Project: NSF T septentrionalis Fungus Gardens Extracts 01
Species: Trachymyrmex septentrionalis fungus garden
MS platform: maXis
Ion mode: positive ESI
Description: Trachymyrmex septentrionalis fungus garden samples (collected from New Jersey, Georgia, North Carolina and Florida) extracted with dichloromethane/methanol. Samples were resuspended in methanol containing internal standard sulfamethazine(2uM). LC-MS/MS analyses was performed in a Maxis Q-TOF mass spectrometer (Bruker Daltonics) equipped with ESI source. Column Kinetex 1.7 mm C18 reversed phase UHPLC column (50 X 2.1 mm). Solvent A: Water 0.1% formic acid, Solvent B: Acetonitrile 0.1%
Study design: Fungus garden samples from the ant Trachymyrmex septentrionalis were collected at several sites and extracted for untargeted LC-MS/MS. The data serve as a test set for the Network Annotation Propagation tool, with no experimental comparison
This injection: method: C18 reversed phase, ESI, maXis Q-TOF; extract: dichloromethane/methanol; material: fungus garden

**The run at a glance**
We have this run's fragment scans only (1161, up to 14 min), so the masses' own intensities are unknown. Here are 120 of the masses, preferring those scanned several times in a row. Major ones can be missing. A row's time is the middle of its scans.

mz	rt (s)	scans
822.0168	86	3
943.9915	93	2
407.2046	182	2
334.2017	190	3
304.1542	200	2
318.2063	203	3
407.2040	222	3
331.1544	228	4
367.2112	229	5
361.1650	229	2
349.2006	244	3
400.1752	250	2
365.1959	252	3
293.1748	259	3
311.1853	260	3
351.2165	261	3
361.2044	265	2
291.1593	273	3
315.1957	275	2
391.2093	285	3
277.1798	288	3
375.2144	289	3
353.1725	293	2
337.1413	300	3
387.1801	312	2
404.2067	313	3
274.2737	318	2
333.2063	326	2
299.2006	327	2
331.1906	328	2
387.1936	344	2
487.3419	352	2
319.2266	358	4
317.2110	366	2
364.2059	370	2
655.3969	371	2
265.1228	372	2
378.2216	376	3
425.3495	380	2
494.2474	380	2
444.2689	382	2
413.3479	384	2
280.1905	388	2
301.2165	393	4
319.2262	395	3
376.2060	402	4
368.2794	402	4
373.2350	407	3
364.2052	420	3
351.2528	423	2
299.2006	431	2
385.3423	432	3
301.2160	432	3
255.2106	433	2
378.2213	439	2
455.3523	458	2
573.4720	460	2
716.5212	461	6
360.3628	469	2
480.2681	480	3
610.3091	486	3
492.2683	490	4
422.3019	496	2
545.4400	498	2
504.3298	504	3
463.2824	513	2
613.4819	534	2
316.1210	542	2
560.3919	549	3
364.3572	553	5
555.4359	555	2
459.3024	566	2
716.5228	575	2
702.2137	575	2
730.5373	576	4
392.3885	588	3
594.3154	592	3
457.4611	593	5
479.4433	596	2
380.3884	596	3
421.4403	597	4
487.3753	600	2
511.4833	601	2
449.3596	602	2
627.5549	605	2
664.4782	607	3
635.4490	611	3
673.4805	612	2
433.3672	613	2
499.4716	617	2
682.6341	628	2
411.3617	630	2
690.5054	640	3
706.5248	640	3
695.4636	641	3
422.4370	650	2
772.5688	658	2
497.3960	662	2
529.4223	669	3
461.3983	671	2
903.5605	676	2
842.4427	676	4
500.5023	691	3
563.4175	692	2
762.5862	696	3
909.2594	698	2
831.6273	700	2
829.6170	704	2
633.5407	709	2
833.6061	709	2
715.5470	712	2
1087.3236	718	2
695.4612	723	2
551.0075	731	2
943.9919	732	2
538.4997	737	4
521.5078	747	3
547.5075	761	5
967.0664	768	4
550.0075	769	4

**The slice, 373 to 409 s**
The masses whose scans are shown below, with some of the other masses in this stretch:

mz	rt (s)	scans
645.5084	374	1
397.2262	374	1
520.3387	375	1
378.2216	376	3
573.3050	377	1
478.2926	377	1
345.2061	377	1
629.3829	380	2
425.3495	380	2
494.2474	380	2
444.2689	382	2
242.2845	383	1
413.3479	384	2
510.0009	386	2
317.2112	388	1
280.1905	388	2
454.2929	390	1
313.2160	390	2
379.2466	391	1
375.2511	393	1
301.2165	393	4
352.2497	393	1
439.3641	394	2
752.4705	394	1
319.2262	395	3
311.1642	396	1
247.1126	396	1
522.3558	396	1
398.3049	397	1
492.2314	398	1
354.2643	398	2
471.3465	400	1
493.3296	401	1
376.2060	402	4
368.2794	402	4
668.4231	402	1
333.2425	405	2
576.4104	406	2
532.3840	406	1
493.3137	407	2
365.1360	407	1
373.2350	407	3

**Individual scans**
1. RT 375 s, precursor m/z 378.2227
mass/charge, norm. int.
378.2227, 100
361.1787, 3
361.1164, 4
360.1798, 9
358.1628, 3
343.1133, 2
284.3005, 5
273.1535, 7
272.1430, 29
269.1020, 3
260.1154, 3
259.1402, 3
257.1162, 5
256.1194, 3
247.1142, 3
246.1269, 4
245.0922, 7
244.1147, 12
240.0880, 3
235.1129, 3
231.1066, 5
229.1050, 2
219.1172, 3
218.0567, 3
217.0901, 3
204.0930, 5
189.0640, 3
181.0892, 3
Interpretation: Best ion formula, uncertain: C28H28N+. This scan alone may not settle the call.

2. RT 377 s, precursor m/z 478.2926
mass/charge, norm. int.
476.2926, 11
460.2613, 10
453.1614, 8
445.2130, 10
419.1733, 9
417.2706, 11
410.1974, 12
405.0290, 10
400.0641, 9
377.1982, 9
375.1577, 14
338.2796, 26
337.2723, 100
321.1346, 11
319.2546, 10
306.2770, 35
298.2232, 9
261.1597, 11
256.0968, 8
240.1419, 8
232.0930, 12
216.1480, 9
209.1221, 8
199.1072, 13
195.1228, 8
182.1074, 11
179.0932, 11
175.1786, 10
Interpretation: [M+H]+ of LPE 18:2, C23H44NO7P (rule-based lipid annotation).
Fragment ions:
- m/z 179.0932 C10H13NO2+•
- m/z 337.2723 C21H37O3+

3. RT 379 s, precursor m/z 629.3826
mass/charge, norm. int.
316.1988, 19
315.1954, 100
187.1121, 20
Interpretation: Composition C40H53O6+; not identified further. Estimated probability 0.96. Likely class: Prenol lipids.
Fragment ions:
- m/z 187.1121 C13H15O+
- m/z 315.1954 C20H27O3+

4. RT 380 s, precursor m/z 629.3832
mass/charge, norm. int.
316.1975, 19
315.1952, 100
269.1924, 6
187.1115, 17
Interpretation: Ion C40H53O6+, likely [2M+H]+ of C20H26O3; structure open. Another ion of the same compound would help confirm this. Estimated probability 0.74.
Fragment ions:
- m/z 187.1115 C13H15O+
- m/z 315.1952 C20H27O3+

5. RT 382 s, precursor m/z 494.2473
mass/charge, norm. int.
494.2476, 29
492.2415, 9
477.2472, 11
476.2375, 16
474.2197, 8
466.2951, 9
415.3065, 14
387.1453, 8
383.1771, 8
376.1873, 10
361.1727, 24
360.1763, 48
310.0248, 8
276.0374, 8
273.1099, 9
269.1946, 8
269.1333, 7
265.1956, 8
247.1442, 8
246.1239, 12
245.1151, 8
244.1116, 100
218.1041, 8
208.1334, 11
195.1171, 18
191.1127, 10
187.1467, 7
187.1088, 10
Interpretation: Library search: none. Candidate ion formulas, none certain: C22H37N3NaO8+, score 0.28. Neutral losses: H2O to 476.2375.

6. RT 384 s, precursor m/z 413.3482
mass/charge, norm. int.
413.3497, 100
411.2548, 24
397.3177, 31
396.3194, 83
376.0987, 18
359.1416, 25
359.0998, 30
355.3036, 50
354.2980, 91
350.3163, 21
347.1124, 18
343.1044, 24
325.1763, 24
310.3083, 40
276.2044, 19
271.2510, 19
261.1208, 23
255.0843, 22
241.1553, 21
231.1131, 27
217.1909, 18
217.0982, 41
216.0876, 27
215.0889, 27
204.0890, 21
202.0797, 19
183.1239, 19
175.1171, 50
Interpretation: Best ion formula, uncertain: C22H45N4O3+. This scan alone may not settle the call.

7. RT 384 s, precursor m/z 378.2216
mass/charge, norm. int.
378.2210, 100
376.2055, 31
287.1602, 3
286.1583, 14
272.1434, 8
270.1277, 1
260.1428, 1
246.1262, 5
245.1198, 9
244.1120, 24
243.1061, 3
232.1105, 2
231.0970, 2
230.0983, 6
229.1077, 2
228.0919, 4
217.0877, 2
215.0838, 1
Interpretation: Ion C28H28N+, likely [M+H]+ of C28H27N; structure open. Estimated probability 0.71.
Fragment ions:
- m/z 244.1120 C18H14N+
- m/z 245.1198 C18H15N+•
- m/z 260.1428 C19H18N+
- m/z 270.1277 C20H16N+
- m/z 272.1434 C20H18N+
- m/z 286.1583 C21H20N+ (loss of C7H8)
- m/z 378.2210 C28H28N+ (precursor)

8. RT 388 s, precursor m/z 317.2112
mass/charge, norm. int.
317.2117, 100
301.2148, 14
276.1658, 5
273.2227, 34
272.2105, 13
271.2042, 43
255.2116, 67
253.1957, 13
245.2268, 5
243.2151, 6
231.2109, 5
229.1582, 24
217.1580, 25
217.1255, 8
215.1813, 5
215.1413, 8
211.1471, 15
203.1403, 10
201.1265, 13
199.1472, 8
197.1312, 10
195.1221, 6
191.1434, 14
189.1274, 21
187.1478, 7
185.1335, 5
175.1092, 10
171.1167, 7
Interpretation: Composition C20H29O3+; not identified further. Estimated probability 0.99.
Fragment ions:
- m/z 171.1167 C13H15+
- m/z 187.1478 C14H19+
- m/z 189.1274 C13H17O+
- m/z 191.1434 C13H19O+
- m/z 199.1472 C15H19+
- m/z 201.1265 C14H17O+
- m/z 211.1471 C16H19+
- m/z 217.1580 C15H21O+
- m/z 229.1582 C16H21O+ (loss of C4H8O2)
- m/z 231.2109 C17H27+ (loss of C3H2O3)
- m/z 245.2268 C18H29+ (loss of C2O3)
- m/z 253.1957 C19H25+ (loss of CH2O2 + H2O)
- m/z 255.2116 C19H27+ (loss of CH2O3)
- m/z 271.2042 C19H27O+ (loss of CH2O2)
- m/z 317.2117 C20H29O3+ (precursor)

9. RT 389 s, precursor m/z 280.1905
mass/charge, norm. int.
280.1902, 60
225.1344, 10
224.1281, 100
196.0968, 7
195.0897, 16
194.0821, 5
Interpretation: Ion C16H26NO3+, likely [M+H]+ of C16H25NO3; structure open. This scan alone may not settle the call. Estimated probability 0.72.
Fragment ions:
- m/z 195.0897 C10H13NO3+•
- m/z 196.0968 C10H14NO3+ (loss of C6H12)
- m/z 224.1281 C12H18NO3+ (loss of C4H8)
- m/z 280.1902 C16H26NO3+ (precursor)

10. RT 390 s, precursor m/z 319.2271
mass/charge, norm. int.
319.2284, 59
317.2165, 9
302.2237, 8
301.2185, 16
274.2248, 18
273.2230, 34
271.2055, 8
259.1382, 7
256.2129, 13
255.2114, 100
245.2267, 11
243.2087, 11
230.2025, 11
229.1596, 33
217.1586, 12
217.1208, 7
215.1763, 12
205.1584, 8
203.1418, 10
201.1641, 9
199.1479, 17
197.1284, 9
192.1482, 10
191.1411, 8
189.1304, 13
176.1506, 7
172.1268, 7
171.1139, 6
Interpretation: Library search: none. No formula scored well. Neutral losses: CH2O2 + H2O to 255.2114, C2H2O3 to 245.2267.

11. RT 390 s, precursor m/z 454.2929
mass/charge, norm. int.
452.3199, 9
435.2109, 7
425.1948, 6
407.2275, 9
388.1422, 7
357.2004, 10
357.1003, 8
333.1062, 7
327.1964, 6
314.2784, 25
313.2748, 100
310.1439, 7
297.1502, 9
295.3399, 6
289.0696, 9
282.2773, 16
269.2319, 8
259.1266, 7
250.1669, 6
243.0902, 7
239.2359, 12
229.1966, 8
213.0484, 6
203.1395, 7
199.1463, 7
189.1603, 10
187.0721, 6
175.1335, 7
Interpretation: Lipid: LPE 16:0 (C21H44NO7P, [M+H]+).
Fragment ions:
- m/z 175.1335 C9H19O3+
- m/z 187.0721 C5H16O5P+
- m/z 239.2359 C16H31O+
- m/z 313.2748 C19H37O3+

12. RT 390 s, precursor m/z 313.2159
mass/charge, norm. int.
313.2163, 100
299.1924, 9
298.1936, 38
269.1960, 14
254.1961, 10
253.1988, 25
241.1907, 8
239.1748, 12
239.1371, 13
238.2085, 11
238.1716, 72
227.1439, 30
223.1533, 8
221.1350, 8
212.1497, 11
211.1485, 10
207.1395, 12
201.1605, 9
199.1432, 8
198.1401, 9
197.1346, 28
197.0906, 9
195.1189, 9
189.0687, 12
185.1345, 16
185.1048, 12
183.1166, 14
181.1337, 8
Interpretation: Composition C21H29O2+; not identified further.

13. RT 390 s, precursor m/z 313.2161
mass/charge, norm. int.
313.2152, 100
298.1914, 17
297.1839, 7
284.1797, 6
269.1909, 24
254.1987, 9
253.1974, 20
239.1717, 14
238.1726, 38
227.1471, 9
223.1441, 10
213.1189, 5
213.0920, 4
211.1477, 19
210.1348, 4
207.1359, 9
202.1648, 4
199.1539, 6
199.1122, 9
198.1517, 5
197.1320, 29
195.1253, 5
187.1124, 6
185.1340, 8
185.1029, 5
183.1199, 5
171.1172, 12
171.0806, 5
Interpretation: Composition C21H29O2+; not identified further.

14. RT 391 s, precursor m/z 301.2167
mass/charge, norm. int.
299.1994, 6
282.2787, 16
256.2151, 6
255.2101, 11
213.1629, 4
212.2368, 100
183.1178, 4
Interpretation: Best ion formula, uncertain: C20H29O2+. This scan alone may not settle the call. Much of the strong signal is not assigned to this ion.

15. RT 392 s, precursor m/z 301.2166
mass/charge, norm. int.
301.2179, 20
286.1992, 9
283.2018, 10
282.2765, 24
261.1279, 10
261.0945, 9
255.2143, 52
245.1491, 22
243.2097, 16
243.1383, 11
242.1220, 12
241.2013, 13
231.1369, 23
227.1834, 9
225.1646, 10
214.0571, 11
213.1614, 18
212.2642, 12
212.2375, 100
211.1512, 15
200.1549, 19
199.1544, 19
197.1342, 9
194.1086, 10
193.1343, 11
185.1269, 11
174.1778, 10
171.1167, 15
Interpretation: Best ion formula, uncertain: C20H29O2+. Much of the strong signal is not assigned to this ion.

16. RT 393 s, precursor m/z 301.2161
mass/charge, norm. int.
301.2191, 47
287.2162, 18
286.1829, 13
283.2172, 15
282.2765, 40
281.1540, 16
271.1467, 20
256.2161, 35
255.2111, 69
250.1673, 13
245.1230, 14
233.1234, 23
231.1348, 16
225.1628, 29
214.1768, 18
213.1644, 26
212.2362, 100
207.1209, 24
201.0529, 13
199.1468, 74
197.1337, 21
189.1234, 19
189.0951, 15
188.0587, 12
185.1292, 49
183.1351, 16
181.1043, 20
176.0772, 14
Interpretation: Best ion formula, uncertain: C20H29O2+. Much of the strong signal is not assigned to this ion.

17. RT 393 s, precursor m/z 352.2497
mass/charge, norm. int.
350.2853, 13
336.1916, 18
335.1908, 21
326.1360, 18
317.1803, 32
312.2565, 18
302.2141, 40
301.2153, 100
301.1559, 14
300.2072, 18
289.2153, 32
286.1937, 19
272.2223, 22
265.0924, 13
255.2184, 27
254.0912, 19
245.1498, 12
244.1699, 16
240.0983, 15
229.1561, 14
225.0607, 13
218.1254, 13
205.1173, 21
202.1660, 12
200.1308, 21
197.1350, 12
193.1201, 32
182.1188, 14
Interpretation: Best ion formula, uncertain: C20H34NO4+. This scan alone may not settle the call. Much of the strong signal is not assigned to this ion.

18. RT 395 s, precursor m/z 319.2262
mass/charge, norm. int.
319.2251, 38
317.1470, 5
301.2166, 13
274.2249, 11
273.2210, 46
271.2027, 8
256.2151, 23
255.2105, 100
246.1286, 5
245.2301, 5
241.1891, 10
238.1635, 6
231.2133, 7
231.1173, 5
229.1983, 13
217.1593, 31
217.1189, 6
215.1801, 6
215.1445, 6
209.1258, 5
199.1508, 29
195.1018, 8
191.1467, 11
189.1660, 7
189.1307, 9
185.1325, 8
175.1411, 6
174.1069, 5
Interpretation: Ion C20H31O3+, likely [M+H]+ of C20H30O3; structure open. This scan alone may not settle the call. Estimated probability 0.72.
Fragment ions:
- m/z 185.1325 C14H17+
- m/z 195.1018 C11H15O3+
- m/z 215.1801 C16H23+
- m/z 217.1593 C15H21O+
- m/z 255.2105 C19H27+ (loss of CH2O2 + H2O)
- m/z 273.2210 C19H29O+ (loss of CH2O2)
- m/z 301.2166 C20H29O2+ (loss of H2O)
- m/z 319.2251 C20H31O3+ (precursor)

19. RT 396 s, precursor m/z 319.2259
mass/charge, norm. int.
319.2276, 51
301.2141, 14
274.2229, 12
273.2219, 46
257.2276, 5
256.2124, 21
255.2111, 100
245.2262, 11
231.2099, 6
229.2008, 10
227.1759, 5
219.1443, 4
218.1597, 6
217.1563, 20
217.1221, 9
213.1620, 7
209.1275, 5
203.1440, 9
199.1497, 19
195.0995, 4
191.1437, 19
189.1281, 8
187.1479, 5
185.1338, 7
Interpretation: Ion C20H31O3+, likely [M+H]+ of C20H30O3; structure open. This scan alone may not settle the call. Estimated probability 0.72.
Fragment ions:
- m/z 187.1479 C14H19+
- m/z 189.1281 C13H17O+
- m/z 191.1437 C13H19O+
- m/z 217.1221 C14H17O2+
- m/z 231.2099 C17H27+ (loss of C3H4O3)
- m/z 245.2262 C18H29+ (loss of C2H2O3)
- m/z 255.2111 C19H27+ (loss of CH2O2 + H2O)
- m/z 273.2219 C19H29O+ (loss of CH2O2)
- m/z 319.2276 C20H31O3+ (precursor)
Structure candidates for C20H30O3 [M+H]+, most likely first:
- (Ent-7alpha)-7-Hydroxy-8(14),15-pimaradien-19-oic acid, C=CC1(C)C=C2C(O)CC3C(C)(C(=O)O)CCCC3(C)C2CC1, p=9%
- 7alpha-Hydroxykaur-16-en-19-oic acid, C=C1CC23CC1CCC2C1(C)CCCC(C)(C(=O)O)C1CC3O, p=3%
- not listed, p=88%

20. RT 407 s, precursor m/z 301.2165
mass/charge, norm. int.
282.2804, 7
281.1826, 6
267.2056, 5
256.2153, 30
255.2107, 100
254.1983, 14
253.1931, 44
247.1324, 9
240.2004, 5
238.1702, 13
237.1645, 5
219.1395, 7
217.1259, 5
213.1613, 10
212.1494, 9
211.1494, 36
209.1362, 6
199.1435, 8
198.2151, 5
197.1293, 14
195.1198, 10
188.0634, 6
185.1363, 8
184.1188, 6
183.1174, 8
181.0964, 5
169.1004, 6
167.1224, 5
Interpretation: This mass peaks at the same time as that of scan 18, and the two masses fit one molecule, C20H30O3, as [M+H]+ there and [M+H-H2O]+ here. The ion is then C20H29O2+.

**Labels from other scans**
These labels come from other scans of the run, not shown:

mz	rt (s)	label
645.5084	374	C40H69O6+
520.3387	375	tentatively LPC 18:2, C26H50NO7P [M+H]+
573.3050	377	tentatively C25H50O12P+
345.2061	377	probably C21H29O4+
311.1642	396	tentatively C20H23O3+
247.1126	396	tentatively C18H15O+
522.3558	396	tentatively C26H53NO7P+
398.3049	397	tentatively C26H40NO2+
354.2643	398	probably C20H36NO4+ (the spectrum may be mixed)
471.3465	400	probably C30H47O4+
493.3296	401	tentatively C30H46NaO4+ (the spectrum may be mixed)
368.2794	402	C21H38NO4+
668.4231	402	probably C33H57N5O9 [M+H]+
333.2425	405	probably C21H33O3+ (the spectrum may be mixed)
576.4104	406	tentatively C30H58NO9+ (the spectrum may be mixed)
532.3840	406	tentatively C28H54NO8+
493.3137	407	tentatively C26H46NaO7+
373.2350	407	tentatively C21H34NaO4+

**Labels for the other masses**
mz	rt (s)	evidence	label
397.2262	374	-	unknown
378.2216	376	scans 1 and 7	probably C28H27N [M+H]+
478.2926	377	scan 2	LPE 18:2, C23H44NO7P [M+H]+
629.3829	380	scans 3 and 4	probably C20H26O3 [2M+H]+
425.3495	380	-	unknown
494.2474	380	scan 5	unknown
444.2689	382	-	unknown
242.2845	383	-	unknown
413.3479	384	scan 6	tentatively C22H45N4O3+
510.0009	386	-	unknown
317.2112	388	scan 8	C20H29O3+
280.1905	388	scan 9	probably C16H25NO3 [M+H]+
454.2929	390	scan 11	LPE 16:0, C21H44NO7P [M+H]+
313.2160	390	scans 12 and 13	probably C21H29O2+
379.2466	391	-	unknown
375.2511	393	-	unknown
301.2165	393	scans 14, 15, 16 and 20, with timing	probably [M+H-H2O]+ of the molecule that gives 319.2262 (C20H30O3)
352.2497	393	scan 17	tentatively C20H34NO4+ (the spectrum may be mixed)
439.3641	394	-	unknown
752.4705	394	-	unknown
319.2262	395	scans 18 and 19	probably C20H30O3 [M+H]+
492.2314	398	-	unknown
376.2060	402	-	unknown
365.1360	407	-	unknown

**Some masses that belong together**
- At 395 s, 2 masses probably come from one molecule, C20H30O3: 319.2262 [M+H]+ and 301.2165 [M+H-H2O]+.